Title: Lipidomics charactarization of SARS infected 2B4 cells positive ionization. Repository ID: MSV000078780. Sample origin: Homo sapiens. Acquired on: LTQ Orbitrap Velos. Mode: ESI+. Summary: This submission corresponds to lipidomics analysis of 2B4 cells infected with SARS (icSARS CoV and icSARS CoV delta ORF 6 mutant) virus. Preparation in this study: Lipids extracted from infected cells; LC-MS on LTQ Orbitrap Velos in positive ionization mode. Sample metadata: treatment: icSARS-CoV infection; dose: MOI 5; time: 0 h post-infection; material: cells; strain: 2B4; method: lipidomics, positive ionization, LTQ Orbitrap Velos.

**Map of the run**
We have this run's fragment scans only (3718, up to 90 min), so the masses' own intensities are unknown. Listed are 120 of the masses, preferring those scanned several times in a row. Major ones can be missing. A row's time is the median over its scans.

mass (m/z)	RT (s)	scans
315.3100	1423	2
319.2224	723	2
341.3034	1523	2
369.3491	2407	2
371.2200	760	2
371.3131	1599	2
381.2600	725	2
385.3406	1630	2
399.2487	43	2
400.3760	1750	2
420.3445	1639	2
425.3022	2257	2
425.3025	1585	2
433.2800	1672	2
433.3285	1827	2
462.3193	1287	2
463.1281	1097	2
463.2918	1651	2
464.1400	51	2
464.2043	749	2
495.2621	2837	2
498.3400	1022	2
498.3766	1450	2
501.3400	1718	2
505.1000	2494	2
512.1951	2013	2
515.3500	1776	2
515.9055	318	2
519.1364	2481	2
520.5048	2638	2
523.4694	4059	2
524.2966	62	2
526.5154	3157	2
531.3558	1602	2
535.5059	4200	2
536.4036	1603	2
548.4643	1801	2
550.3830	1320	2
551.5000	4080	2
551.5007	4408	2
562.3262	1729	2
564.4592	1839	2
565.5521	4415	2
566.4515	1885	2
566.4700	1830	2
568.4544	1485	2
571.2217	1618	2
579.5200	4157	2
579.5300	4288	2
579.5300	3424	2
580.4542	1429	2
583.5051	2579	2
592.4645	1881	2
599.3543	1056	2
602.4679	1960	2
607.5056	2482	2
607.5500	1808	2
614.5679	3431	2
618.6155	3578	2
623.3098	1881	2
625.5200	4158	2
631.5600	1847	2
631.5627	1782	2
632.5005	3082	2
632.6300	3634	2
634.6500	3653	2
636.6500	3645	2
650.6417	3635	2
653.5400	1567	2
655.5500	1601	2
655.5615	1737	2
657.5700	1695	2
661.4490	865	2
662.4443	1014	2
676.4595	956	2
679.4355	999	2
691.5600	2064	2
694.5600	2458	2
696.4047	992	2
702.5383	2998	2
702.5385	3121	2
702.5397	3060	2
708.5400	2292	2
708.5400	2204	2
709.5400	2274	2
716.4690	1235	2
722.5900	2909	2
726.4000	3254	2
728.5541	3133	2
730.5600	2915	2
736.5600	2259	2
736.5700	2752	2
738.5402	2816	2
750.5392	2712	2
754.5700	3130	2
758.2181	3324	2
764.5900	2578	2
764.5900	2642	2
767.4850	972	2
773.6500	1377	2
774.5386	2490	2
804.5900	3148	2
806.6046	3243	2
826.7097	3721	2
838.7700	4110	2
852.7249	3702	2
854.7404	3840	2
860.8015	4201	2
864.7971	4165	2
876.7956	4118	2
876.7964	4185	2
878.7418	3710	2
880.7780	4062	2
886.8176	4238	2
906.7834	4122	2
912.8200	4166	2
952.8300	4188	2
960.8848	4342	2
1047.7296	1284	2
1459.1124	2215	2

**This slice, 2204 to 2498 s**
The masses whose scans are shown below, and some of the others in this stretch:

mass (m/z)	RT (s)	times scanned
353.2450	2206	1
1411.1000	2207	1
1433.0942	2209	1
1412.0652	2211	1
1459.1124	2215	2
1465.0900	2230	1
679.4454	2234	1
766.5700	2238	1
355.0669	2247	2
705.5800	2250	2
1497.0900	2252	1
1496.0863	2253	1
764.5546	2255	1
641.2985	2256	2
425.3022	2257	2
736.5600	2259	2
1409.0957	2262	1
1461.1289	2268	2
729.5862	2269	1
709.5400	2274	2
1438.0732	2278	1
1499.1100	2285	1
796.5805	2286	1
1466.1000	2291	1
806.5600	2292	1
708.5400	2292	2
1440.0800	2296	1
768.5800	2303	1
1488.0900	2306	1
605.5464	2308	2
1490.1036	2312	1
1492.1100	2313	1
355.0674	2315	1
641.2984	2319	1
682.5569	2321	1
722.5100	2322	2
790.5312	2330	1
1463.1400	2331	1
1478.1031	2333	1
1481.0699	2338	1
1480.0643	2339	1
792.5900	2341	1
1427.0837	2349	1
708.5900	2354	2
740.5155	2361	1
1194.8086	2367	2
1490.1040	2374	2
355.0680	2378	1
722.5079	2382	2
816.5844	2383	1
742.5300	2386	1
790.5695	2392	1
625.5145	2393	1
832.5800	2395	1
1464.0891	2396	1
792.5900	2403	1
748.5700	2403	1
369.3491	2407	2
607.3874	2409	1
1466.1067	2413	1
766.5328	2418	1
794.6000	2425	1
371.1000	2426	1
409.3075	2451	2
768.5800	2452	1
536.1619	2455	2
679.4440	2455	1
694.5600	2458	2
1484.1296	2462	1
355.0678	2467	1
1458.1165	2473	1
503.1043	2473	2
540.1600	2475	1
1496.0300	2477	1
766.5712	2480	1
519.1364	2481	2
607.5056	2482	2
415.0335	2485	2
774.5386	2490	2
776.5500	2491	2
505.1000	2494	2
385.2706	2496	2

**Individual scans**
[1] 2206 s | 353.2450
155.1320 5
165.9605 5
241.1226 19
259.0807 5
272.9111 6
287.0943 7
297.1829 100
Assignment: Best ion formula, uncertain: C24H33O2+.
Peaks:
- m/z 297.1829 C20H25O2+

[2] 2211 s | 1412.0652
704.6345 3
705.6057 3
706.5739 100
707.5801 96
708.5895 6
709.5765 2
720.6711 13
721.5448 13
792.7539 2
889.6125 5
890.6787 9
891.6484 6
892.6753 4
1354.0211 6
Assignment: Best ion formula, uncertain: C76H153N2O16P2+. This ion alone may not settle the call. Some main peaks are unassigned, so the spectrum may be mixed.

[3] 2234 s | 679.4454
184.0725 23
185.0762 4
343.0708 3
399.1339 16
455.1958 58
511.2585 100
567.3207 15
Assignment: Ion C42H64O5P+, likely [M+H]+ of C42H63O5P; structure open. Likely class: Organic phosphoric acids and derivatives.
Peaks:
- m/z 399.1339 C22H24O5P+
- m/z 455.1958 C26H32O5P+
- m/z 511.2585 C30H40O5P+
- m/z 567.3207 C34H48O5P+

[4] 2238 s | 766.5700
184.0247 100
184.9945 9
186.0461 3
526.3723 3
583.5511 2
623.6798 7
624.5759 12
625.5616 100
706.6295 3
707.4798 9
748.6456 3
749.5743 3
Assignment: Best ion formula, uncertain: C44H81NO7P+. A better scan would help confirm this.

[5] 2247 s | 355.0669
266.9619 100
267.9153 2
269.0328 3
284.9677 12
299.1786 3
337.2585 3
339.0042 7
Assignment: Reads as siloxane background ion. A better scan would help confirm this.

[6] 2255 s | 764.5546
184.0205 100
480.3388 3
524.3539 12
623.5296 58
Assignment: Best ion formula, uncertain: C44H79NO7P+. Some main peaks are unassigned, so the spectrum may be mixed.

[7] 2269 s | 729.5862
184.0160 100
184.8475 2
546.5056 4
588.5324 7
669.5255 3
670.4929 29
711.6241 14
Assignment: Best ion formula, uncertain: C41H82N2O6P+. A better scan would help confirm this.

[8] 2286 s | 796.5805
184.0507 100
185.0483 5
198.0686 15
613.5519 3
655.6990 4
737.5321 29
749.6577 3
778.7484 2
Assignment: Best ion formula, uncertain: C45H83NO8P+.
Peaks:
- m/z 737.5321 C42H76NO7P+•

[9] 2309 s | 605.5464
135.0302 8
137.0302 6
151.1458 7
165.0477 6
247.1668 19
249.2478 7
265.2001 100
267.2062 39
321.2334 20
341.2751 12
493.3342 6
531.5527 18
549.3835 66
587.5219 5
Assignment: Composition C39H73O4+; not identified further. A better scan would help confirm this. Some main peaks are unassigned, so the spectrum may be mixed.

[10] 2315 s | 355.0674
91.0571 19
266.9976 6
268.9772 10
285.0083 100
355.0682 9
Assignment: Reads as siloxane background ion.

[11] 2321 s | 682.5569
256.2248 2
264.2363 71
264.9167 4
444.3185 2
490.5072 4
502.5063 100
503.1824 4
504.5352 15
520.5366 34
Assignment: Reads as inorganic or metal-containing ion.

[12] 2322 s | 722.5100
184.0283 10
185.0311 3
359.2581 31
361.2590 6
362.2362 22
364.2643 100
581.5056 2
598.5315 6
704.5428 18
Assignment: Best ion formula, uncertain: C41H73NO7P+.

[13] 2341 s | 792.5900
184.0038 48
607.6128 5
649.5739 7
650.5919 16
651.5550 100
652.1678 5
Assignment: Best ion formula, uncertain: C46H83NO7P+. A better scan would help confirm this.
Peaks:
- m/z 607.6128 C44H79+

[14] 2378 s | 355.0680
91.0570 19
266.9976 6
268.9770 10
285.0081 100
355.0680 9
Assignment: Reads as siloxane background ion.

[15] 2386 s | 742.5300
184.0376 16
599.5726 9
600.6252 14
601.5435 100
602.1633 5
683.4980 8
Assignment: Best ion formula, uncertain: C39H78NNaO8P+. A better scan would help confirm this.
Peaks:
- m/z 184.0376 C11H6NO2+

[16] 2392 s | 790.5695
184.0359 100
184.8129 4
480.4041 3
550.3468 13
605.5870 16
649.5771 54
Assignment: A weak lead: PC O-38:7, C46H80NO7P, [M+H]+.
Peaks:
- m/z 184.0359 C4H11NO5P+
- m/z 605.5870 C43H75N+•
- m/z 649.5771 C44H75NO2+•

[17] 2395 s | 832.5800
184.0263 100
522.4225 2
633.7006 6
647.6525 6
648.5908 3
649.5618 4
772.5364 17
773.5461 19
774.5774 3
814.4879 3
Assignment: Best ion formula, uncertain: C46H84NNaO8P+. This ion alone may not settle the call.

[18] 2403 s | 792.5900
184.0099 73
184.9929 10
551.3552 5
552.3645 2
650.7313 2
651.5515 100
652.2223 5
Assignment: Best ion formula, uncertain: C46H83NO7P+. A better scan would help confirm this.

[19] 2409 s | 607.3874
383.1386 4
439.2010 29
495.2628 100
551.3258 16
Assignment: Ion C38H56O4P+, likely [M+H]+ of C38H55O4P; structure open. Likely class: Organic phosphoric acids and derivatives.
Chance of each structure for C38H55O4P [M+H]+:
- CC(C)(C)c1ccc(OP(=O)(Oc2ccc(C(C)(C)C)cc2C(C)(C)C)Oc2ccc(C(C)(C)C)cc2C(C)(C)C)cc1 (in silico), p=16%
- (2-tert-butylphenyl) bis(2,4-ditert-butylphenyl) phosphate, CC(C)(C)c1ccc(OP(=O)(Oc2ccccc2C(C)(C)C)Oc2ccc(C(C)(C)C)cc2C(C)(C)C)c(C(C)(C)C)c1, p=4%
- other, p=80%
Peaks:
- m/z 439.2010 C26H32O4P+
- m/z 495.2628 C30H40O4P+
- m/z 551.3258 C34H48O4P+

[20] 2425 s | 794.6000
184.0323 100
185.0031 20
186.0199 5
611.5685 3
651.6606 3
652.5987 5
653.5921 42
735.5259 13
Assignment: Best ion formula, uncertain: C46H85NO7P+. A better scan would help confirm this.

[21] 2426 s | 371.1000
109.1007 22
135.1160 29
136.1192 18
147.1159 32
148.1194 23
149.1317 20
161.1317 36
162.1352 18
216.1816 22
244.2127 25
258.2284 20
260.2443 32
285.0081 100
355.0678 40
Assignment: Reads as siloxane background ion.

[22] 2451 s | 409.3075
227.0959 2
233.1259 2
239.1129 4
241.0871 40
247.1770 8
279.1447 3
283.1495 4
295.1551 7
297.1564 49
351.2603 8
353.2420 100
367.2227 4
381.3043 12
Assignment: Best ion formula, uncertain: C28H41O2+. A better scan would help confirm this. Some main peaks are unassigned, so the spectrum may be mixed.

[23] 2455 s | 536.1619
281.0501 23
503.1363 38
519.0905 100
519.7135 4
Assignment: Reads as siloxane background ion. A better scan would help confirm this.

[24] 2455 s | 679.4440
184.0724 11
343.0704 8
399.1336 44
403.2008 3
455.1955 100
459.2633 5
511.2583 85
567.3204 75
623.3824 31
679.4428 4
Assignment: Ion C42H64O5P+, likely [M+H]+ of C42H63O5P; structure open. Likely class: Organic phosphoric acids and derivatives.
Peaks:
- m/z 343.0704 C18H16O5P+
- m/z 399.1336 C22H24O5P+
- m/z 455.1955 C26H32O5P+
- m/z 459.2633 C27H40O4P+
- m/z 511.2583 C30H40O5P+
- m/z 567.3204 C34H48O5P+
- m/z 623.3824 C38H56O5P+
- m/z 679.4428 C42H64O5P+ precursor

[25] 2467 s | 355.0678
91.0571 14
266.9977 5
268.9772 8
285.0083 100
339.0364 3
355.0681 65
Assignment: Reads as siloxane background ion.

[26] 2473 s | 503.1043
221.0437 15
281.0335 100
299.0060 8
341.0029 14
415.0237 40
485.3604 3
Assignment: Reads as siloxane background ion. A better scan would help confirm this.

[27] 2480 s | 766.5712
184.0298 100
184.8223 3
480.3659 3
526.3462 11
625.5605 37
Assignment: Best ion formula, uncertain: C44H81NO7P+. Likely class: Glycerophospholipids.

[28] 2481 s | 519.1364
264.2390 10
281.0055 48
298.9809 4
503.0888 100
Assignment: Reads as siloxane background ion. A better scan would help confirm this.

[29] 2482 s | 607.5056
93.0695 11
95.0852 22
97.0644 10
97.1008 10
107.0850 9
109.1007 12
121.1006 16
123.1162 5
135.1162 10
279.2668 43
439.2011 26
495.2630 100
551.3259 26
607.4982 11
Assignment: Small ions: 135.1162 C10H15+, 123.1162 C9H15+, 121.1006 C9H13+, 109.1007 C8H13+, 107.0850 C8H11+, 97.1008 C7H13+, 97.0644 C6H9O+, 95.0852 C7H11+, 93.0695 C7H9+.

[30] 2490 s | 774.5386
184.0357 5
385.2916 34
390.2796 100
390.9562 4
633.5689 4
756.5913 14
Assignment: Composition C45H77NO7P+; not identified further. A better scan would help confirm this.

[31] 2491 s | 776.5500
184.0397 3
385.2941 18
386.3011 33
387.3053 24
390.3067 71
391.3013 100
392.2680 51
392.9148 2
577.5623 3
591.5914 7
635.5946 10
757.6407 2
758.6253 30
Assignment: Best ion formula, uncertain: C45H77NO7P+. What was isolated is the M+2 isotope of that ion.

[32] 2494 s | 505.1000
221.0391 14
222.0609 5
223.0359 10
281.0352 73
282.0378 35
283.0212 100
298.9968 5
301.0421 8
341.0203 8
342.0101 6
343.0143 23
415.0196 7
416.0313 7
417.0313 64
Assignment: Reads as siloxane background ion. A better scan would help confirm this.

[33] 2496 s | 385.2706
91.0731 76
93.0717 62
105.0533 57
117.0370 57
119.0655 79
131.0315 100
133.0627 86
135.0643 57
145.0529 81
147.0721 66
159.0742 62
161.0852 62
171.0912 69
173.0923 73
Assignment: Composition C25H37O3+; not identified further. A better scan would help confirm this. Some main peaks are unassigned, so the spectrum may be mixed.

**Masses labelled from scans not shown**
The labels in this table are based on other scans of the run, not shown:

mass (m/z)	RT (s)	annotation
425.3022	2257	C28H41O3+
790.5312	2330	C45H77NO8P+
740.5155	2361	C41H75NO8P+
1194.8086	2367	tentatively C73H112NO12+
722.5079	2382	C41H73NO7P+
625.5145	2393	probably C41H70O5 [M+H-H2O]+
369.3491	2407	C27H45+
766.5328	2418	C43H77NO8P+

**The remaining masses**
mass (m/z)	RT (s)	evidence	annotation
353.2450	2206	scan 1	tentatively C24H33O2+
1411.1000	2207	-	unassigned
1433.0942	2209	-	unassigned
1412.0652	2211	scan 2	tentatively C76H153N2O16P2+ (the spectrum may be mixed)
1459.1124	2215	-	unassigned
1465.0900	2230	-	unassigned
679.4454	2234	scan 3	probably C42H63O5P [M+H]+
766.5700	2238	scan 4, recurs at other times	tentatively C44H81NO7P+ (perhaps background, or a peak's tail)
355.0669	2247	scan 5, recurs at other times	probably a siloxane background ion (perhaps background, or a peak's tail)
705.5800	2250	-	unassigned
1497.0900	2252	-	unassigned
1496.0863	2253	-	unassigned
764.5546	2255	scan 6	tentatively C44H79NO7P+ (the spectrum may be mixed)
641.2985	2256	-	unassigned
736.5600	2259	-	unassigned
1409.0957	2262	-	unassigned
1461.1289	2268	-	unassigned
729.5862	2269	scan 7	tentatively C41H82N2O6P+
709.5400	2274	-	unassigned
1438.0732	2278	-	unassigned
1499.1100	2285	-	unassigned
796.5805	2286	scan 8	tentatively C45H83NO8P+
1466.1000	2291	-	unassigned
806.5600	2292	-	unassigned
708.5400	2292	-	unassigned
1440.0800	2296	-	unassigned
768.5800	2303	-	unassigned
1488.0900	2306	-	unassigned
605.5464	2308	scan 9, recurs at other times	probably C39H73O4+ (the spectrum may be mixed) (perhaps background, or a peak's tail)
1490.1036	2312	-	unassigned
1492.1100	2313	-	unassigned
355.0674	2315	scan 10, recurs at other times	probably a siloxane background ion (perhaps background, or a peak's tail)
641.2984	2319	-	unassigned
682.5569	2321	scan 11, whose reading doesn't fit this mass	unassigned
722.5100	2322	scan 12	tentatively C41H73NO7P+
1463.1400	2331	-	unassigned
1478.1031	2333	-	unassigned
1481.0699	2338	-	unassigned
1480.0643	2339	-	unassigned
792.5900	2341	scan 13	tentatively C46H83NO7P+
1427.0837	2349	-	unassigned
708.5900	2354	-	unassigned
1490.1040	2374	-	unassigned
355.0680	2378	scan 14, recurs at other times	probably a siloxane background ion (perhaps background, or a peak's tail)
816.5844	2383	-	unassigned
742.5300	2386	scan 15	tentatively C39H78NNaO8P+
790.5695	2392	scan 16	tentatively PC O-38:7, C46H80NO7P [M+H]+
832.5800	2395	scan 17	tentatively C46H84NNaO8P+
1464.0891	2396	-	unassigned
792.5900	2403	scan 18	tentatively C46H83NO7P+
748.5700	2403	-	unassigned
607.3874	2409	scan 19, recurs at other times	probably C38H55O4P [M+H]+ (perhaps background, or a peak's tail)
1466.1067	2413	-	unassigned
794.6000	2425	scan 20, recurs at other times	tentatively C46H85NO7P+ (perhaps background, or a peak's tail)
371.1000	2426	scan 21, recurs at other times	probably a siloxane background ion (perhaps background, or a peak's tail)
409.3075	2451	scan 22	tentatively C28H41O2+ (the spectrum may be mixed)
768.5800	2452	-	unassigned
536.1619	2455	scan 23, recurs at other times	probably a siloxane background ion (perhaps background, or a peak's tail)
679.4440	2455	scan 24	probably C42H63O5P [M+H]+
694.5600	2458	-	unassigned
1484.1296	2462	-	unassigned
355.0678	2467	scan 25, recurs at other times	probably a siloxane background ion (perhaps background, or a peak's tail)
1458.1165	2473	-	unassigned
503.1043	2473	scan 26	probably a siloxane background ion
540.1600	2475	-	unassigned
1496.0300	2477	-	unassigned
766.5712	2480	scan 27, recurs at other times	tentatively C44H81NO7P+ (perhaps background, or a peak's tail)
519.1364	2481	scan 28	probably a siloxane background ion
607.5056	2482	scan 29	unassigned
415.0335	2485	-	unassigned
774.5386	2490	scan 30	probably C45H77NO7P+
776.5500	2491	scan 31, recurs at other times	perhaps an isotope peak of C45H77NO7P+ (perhaps background, or a peak's tail)
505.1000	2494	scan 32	probably a siloxane background ion
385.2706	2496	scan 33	probably C25H37O3+ (the spectrum may be mixed)